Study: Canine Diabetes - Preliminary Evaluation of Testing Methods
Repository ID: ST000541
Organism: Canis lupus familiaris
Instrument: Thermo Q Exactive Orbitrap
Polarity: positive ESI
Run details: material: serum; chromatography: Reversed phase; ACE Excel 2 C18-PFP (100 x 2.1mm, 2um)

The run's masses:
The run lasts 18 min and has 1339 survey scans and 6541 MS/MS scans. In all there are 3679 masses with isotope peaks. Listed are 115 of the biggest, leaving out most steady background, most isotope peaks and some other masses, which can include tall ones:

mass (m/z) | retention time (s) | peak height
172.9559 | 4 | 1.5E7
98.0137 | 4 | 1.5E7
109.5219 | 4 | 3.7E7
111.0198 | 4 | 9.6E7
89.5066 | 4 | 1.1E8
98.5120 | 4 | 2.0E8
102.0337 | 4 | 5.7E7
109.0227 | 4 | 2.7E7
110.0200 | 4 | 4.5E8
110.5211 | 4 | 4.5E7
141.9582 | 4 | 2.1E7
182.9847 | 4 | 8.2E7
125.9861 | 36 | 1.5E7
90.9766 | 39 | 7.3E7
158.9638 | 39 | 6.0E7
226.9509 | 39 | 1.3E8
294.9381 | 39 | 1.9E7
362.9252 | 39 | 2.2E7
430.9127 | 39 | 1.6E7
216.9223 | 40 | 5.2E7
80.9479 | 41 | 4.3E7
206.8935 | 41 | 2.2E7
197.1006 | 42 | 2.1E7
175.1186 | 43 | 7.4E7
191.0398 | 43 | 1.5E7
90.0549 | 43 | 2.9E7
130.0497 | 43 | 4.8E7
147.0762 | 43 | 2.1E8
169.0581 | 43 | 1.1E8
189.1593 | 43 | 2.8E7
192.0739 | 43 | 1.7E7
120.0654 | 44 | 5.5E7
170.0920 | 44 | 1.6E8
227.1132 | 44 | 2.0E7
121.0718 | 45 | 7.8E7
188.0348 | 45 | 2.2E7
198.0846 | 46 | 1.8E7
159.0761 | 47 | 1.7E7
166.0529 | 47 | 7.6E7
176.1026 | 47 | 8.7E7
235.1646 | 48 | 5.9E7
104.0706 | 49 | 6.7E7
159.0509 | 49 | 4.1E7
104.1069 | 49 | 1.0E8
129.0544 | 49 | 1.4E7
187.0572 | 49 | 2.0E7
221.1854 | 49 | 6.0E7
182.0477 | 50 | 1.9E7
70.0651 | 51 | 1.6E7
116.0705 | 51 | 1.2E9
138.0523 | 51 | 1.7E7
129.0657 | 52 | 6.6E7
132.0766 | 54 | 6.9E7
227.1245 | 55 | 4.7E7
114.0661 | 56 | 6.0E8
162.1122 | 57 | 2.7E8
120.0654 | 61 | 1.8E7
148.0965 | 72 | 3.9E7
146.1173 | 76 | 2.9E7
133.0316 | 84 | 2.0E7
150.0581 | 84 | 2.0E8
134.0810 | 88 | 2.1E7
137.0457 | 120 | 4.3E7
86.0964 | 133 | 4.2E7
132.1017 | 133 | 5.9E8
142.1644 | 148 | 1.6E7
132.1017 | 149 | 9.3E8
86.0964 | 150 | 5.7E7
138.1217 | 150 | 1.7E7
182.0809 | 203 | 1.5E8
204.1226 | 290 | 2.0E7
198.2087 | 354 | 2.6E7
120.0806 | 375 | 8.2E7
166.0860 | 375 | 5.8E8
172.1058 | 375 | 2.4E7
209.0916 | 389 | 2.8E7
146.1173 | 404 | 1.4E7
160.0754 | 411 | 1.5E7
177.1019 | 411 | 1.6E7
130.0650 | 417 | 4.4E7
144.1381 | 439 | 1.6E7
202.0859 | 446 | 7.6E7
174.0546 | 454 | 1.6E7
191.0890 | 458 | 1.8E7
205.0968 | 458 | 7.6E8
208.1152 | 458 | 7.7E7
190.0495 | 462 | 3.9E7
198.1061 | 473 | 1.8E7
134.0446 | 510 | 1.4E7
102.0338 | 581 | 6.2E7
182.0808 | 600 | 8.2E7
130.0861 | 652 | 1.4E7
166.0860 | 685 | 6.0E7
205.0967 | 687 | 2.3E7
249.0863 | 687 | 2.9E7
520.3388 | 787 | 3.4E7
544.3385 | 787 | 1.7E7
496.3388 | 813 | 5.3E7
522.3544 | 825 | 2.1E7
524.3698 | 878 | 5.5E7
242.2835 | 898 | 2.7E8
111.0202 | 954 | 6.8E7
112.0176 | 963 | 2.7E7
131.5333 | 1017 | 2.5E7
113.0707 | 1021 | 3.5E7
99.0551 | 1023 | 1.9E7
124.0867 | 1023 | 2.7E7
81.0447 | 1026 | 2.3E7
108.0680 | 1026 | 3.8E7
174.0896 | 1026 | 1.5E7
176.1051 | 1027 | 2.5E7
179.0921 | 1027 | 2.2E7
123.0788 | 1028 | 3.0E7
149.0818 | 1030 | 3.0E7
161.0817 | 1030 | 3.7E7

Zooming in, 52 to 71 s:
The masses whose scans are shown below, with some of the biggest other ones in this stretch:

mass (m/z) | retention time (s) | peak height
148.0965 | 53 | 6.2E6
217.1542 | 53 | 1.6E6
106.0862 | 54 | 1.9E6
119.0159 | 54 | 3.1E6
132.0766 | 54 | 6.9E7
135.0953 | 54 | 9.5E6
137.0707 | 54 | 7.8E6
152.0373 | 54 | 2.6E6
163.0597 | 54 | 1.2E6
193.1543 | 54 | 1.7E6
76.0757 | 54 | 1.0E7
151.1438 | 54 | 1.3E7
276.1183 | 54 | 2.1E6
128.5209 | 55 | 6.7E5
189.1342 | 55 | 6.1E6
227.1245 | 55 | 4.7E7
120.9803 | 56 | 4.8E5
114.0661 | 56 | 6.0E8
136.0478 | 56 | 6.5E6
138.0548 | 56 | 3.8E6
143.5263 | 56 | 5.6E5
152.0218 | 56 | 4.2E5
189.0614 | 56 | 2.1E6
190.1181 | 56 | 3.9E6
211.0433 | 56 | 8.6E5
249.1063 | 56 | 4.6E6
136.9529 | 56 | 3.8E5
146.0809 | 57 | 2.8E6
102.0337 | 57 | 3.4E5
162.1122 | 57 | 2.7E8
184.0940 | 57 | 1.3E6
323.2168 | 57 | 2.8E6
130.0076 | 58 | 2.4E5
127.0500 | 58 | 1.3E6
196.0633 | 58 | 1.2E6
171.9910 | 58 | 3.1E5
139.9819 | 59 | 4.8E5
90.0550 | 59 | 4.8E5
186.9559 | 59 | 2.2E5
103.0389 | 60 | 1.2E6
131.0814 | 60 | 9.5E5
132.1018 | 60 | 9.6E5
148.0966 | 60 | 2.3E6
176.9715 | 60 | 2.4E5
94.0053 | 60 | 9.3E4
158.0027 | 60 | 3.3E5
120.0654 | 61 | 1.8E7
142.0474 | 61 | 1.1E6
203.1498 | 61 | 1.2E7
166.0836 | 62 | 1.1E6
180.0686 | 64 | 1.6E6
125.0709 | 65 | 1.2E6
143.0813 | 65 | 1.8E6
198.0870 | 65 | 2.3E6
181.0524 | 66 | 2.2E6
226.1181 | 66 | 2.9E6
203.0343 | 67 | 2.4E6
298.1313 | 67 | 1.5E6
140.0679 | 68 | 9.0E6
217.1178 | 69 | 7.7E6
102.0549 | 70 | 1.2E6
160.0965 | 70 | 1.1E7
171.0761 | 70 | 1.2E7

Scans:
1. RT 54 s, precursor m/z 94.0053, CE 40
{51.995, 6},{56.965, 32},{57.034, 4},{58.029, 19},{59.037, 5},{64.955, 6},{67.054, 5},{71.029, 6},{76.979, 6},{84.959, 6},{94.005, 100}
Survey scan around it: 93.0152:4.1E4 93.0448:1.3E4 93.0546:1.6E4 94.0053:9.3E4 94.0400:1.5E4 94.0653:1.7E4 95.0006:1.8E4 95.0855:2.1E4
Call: The ion is C2H5ClNO+.

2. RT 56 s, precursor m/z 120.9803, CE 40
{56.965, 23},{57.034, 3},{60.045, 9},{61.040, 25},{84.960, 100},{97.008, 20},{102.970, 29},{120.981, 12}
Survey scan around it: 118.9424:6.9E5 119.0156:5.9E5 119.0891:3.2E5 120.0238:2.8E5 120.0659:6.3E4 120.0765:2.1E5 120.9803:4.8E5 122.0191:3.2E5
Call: Likely inorganic or metal-containing ion. Confidence 0.80.

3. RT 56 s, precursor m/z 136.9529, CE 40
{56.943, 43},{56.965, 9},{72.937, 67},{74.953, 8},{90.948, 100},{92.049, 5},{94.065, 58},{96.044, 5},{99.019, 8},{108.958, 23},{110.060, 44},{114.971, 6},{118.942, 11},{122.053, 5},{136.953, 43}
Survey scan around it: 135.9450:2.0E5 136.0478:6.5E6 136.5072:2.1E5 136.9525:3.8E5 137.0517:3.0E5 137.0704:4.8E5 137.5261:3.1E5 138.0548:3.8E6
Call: Probably not a sample metabolite as such: iron adduct ion, FeCH5O4+. Confidence 0.97. The spectrum may be mixed.

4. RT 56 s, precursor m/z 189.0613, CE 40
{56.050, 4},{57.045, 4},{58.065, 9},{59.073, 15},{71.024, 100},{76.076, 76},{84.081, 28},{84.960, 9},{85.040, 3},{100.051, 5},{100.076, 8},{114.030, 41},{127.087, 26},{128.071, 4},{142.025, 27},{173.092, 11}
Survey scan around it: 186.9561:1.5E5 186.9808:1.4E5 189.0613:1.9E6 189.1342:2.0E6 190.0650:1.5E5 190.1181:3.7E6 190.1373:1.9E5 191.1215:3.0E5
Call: The ion is C5H9N4O4+. Another ion of the same compound would help confirm this. Confidence 0.93.
Annotated peaks:
142.025 = C4H4N3O3+ (CH5NO lost)
114.030 = C3H4N3O2+ (C2H5NO2 lost)
100.051 = C3H6N3O+ (C2H3NO3 lost)
71.024 = C2H3N2O+
58.065 = C3H8N+
57.045 = C2H5N2+

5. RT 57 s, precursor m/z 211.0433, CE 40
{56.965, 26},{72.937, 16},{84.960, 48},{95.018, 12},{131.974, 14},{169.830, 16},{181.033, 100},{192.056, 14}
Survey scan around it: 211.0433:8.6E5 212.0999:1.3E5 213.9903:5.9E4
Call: Likely inorganic or metal-containing ion. Confidence 0.80.

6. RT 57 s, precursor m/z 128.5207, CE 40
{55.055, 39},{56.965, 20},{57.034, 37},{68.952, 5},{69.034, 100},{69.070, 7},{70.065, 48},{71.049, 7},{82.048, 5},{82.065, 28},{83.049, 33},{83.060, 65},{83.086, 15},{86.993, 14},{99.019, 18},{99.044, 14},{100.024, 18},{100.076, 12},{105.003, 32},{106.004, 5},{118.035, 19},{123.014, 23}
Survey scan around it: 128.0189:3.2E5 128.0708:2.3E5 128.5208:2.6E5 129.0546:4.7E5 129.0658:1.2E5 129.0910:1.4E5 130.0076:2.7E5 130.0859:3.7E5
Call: No annotation. The spectrum may be mixed.

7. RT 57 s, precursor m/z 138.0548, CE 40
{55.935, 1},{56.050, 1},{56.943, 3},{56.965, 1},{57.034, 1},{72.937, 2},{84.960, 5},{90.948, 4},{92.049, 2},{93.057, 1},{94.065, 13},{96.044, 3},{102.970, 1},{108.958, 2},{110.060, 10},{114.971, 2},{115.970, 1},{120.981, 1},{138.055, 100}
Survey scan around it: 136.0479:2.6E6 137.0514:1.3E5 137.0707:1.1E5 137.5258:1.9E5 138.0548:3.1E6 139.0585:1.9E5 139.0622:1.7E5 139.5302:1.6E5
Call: The ion is C7H8NO2+. Confidence 1.00. Likely class: Pyridines and derivatives.
Annotated peaks:
138.055 = C7H8NO2+ precursor
110.060 = C6H8NO+ (CO lost)
96.044 = C5H6NO+ (C2H2O lost)
94.065 = C6H8N+ (CO2 lost)
92.049 = C6H6N+ (CH2O2 lost)
57.034 = C3H5O+ (C4H3NO lost)
56.050 = C3H6N+ (C4H2O2 lost)

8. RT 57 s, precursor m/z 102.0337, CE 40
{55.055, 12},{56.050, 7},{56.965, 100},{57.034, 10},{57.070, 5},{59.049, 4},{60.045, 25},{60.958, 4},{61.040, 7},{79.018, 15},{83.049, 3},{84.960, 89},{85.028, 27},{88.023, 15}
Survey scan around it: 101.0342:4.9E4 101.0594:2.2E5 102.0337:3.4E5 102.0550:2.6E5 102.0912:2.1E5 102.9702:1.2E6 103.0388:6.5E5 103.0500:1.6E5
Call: Not annotated. The spectrum may be mixed.

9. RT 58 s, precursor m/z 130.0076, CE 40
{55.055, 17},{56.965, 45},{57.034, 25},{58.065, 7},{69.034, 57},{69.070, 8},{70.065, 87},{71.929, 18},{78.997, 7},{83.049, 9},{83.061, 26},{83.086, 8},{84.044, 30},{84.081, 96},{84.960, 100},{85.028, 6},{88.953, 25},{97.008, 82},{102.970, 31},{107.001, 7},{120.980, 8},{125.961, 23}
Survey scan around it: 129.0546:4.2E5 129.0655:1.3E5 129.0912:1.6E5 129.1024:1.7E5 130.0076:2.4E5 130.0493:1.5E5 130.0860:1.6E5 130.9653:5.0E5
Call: Unassigned. The spectrum may be mixed.

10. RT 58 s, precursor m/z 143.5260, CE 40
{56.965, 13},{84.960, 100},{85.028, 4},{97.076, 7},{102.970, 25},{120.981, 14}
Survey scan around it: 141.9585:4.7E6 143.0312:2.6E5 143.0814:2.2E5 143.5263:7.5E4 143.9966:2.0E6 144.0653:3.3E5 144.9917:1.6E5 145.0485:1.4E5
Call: Likely inorganic or metal-containing ion. Confidence 0.80. The spectrum may be mixed.

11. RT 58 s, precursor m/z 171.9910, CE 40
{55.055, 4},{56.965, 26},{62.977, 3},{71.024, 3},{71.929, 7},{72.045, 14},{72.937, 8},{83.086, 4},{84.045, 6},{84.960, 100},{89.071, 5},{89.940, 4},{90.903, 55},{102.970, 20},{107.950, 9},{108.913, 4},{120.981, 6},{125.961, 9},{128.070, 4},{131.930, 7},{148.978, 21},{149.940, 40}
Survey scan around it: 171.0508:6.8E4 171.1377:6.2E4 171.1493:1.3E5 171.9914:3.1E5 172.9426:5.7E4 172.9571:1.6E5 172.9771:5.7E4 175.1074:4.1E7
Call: Likely inorganic or metal-containing ion. Confidence 0.80.

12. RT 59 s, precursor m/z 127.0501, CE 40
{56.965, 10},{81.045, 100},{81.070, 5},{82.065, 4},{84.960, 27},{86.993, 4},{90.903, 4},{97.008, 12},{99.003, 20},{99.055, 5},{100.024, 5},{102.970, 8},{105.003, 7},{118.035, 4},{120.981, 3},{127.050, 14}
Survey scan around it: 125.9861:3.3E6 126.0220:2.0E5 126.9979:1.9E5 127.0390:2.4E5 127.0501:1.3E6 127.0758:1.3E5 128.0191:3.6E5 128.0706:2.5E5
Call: [M+H]+ of C5H6N2O2; best candidate, uncertain: 4-imidazoleacetic acid, O=C(O)Cc1cnc[nH]1. Confidence 0.58.
Structure candidates for C5H6N2O2 [M+H]+, most likely first:
4-imidazoleacetic acid, O=C(O)Cc1cnc[nH]1: 0.58
other: 0.42
Annotated peaks:
127.050 = C5H7N2O2+ precursor
99.055 = C4H7N2O+ (CO lost)
81.045 = C4H5N2+ (CH2O2 lost)

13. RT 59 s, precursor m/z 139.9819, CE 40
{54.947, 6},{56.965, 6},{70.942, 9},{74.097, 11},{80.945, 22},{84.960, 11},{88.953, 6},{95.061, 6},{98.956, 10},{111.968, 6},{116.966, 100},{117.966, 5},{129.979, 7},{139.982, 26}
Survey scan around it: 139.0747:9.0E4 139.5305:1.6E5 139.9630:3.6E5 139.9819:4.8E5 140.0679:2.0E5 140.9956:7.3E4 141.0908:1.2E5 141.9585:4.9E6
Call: Likely inorganic or metal-containing ion. Confidence 0.80. The spectrum may be mixed.

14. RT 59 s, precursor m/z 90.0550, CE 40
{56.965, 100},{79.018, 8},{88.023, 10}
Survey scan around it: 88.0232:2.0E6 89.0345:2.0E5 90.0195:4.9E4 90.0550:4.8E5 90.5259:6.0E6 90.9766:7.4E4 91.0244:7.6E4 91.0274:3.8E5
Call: Ion formula probably C3H8NO2+. Some main peaks are unassigned, so the spectrum may be mixed. The spectrum may be mixed.

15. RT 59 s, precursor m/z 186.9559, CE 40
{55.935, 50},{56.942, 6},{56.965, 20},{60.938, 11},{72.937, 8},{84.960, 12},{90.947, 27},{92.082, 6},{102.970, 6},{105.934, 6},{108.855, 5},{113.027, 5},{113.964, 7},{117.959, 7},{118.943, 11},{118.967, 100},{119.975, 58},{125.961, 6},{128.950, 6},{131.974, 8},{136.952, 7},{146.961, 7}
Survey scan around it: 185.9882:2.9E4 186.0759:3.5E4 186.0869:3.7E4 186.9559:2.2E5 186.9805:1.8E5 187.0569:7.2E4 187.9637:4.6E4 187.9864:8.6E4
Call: Likely inorganic or metal-containing ion. Confidence 0.80. The spectrum may be mixed.

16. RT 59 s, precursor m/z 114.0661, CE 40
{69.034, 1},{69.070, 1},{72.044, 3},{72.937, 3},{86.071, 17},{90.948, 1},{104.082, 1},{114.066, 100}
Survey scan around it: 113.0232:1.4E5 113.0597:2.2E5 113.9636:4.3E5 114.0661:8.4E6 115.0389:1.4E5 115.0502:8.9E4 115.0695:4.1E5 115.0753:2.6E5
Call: Likely Creatinine, CN1CC(=O)NC1=N (C4H7N3O, [M+H]+). Confidence 0.72. Likely class: Carboxylic acids and derivatives.
Structure candidates, most likely first:
Creatinine, CN1CC(=O)NC1=N as [M+H]+: 0.72
Creatine, CN(CC(=O)O)C(=N)N as [M+H-H2O]+: 0.07
other: 0.21
Annotated peaks:
114.066 = C4H8N3O+ precursor
86.071 = C3H8N3+ (CO lost)
72.044 = C3H6NO+ (CH2N2 lost)

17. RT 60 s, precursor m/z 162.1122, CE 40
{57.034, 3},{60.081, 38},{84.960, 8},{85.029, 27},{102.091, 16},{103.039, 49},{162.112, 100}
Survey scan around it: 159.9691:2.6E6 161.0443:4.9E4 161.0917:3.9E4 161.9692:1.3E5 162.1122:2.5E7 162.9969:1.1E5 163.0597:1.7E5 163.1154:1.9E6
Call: The ion is C7H16NO3+. Confidence 1.00.
Annotated peaks:
162.112 = C7H16NO3+ precursor
103.039 = C4H7O3+ (C3H9N lost)
102.091 = C5H12NO+ (C2H4O2 lost)
85.029 = C4H5O2+
60.081 = C3H10N+
57.034 = C3H5O+

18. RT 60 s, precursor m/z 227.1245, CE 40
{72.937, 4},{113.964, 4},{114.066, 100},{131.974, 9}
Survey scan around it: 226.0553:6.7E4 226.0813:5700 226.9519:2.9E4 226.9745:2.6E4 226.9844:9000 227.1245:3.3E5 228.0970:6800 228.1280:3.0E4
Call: Comes out with scan 16, and together they fit one molecule, C4H7N3O, as [M+H]+ there and [2M+H]+ here. That would make the ion C8H15N6O2+.
Annotated peaks:
114.066 = C4H8N3O+

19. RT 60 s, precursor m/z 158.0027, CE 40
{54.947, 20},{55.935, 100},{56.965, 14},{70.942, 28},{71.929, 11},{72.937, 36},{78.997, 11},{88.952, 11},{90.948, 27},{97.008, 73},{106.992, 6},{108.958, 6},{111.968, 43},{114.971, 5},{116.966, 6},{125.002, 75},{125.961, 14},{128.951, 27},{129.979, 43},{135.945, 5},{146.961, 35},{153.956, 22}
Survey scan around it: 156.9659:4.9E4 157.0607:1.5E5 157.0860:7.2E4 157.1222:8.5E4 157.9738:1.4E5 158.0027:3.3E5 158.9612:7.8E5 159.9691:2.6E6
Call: Likely inorganic or metal-containing ion. Confidence 0.80. The spectrum may be mixed.

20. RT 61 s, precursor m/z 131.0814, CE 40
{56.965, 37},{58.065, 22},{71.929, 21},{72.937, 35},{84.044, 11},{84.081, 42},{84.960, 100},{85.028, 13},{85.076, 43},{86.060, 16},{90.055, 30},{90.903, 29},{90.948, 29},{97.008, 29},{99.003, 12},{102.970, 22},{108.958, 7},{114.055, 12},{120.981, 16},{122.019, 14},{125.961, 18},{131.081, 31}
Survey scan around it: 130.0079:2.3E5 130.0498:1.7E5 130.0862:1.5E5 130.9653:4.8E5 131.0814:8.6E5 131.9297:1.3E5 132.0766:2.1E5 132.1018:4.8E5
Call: Ion formula probably C5H11N2O2+. Another ion of the same compound would help confirm this. Some main peaks are unassigned, so the spectrum may be mixed.

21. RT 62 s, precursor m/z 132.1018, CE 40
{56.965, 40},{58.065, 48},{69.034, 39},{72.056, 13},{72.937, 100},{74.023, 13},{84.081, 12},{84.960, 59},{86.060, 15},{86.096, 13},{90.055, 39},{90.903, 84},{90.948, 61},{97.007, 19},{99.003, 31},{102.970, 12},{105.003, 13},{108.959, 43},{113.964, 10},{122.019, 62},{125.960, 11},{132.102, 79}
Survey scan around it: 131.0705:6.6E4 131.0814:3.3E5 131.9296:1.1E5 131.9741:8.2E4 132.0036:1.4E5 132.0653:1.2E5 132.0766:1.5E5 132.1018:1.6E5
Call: Ion formula probably C6H14NO2+. Some main peaks are unassigned, so the spectrum may be mixed. The spectrum may be mixed.

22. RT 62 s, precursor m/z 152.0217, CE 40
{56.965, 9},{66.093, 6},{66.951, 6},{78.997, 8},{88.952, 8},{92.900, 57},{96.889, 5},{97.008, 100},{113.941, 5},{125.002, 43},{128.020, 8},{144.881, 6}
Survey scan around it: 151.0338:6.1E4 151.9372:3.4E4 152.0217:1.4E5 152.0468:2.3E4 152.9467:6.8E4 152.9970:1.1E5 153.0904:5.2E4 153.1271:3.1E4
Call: Elutes with scan 16, and together they fit one molecule, C4H7N3O, as [M+H]+ there and [M+K]+ here. So this ion is probably C4H7KN3O+.

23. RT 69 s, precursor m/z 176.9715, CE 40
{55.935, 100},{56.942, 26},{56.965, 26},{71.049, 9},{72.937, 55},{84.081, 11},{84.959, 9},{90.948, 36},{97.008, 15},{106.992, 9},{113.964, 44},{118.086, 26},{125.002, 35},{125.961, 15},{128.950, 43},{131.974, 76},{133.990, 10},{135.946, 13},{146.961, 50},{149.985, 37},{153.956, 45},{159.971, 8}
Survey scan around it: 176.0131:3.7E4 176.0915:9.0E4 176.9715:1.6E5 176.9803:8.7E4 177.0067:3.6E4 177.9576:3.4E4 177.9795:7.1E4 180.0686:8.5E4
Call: Likely inorganic or metal-containing ion. Confidence 0.80.

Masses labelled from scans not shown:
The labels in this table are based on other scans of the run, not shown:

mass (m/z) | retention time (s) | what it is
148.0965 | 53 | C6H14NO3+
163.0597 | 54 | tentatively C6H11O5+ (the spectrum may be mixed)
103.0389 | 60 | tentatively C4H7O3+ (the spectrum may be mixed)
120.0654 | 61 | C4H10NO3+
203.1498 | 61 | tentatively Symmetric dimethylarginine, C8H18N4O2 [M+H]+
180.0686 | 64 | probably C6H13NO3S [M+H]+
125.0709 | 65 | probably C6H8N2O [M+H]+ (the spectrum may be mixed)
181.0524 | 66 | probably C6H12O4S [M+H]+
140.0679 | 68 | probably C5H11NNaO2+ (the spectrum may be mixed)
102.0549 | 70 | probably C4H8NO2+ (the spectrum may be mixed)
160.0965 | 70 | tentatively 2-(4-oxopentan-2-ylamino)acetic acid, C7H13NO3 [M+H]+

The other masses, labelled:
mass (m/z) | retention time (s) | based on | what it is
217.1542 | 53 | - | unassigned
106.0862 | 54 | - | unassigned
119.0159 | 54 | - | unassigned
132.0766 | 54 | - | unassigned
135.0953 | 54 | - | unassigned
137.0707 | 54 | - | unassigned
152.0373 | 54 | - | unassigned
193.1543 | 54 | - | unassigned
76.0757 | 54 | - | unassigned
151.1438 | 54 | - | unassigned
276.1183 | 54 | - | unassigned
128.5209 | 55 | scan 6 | unassigned
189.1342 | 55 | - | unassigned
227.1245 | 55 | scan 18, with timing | probably [2M+H]+ of the molecule that gives 114.0661 (likely Creatinine)
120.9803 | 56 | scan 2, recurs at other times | probably an inorganic or metal-containing ion (perhaps background, or a peak's tail)
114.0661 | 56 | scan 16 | likely Creatinine, C4H7N3O [M+H]+
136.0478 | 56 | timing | probably [M+Na]+ of the molecule that gives 114.0661 (likely Creatinine)
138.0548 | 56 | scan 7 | C7H8NO2+
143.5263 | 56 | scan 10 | probably an inorganic or metal-containing ion
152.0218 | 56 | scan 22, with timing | probably [M+K]+ of the molecule that gives 114.0661 (likely Creatinine)
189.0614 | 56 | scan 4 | probably C5H9N4O4+
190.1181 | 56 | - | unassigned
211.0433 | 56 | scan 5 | probably an inorganic or metal-containing ion
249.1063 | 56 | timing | probably [2M+Na]+ of the molecule that gives 114.0661 (likely Creatinine)
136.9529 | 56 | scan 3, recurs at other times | probably an iron adduct ion (perhaps background, or a peak's tail)
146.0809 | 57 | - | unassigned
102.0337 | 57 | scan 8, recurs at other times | unassigned (perhaps background, or a peak's tail)
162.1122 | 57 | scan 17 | C7H16NO3+, which with 184.0940 and 323.2168 fits [M+H]+ of C7H15NO3
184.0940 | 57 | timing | probably [M+Na]+ of the molecule that gives 162.1122 (C7H15NO3)
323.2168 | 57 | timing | probably [2M+H]+ of the molecule that gives 162.1122 (C7H15NO3)
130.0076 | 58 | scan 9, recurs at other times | unassigned (perhaps background, or a peak's tail)
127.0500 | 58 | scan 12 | tentatively 4-imidazoleacetic acid, C5H6N2O2 [M+H]+
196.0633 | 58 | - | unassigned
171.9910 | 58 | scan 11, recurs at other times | probably an inorganic or metal-containing ion (perhaps background, or a peak's tail)
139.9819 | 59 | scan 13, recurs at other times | probably an inorganic or metal-containing ion (perhaps background, or a peak's tail)
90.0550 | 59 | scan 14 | tentatively C3H8NO2+ (the spectrum may be mixed)
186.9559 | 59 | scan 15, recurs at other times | probably an inorganic or metal-containing ion (perhaps background, or a peak's tail)
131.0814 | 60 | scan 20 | tentatively C5H11N2O2+ (the spectrum may be mixed)
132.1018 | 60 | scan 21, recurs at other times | tentatively C6H14NO2+ (the spectrum may be mixed) (perhaps background, or a peak's tail)
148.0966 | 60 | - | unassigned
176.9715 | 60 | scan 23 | probably an inorganic or metal-containing ion
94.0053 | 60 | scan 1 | probably C2H5ClNO+
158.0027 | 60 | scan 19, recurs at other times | probably an inorganic or metal-containing ion (perhaps background, or a peak's tail)
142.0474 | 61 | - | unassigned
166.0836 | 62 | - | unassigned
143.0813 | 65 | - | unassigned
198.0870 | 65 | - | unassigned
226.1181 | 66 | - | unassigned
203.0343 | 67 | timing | probably [M+Na]+ of the molecule that gives 181.0524 (C6H12O4S)
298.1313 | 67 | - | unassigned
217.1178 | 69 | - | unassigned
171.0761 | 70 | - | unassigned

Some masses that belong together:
- At 56 s, 5 masses probably come from one molecule, likely Creatinine (C4H7N3O): 114.0661 [M+H]+, 136.0478 [M+Na]+, 152.0218 [M+K]+, 227.1245 [2M+H]+ and 249.1063 [2M+Na]+.
- At 57 s, 3 masses probably come from one molecule, C7H15NO3: 162.1122 [M+H]+, 184.0940 [M+Na]+ and 323.2168 [2M+H]+.
- At 66 s, 2 masses probably come from one molecule, C6H12O4S: 181.0524 [M+H]+ and 203.0343 [M+Na]+.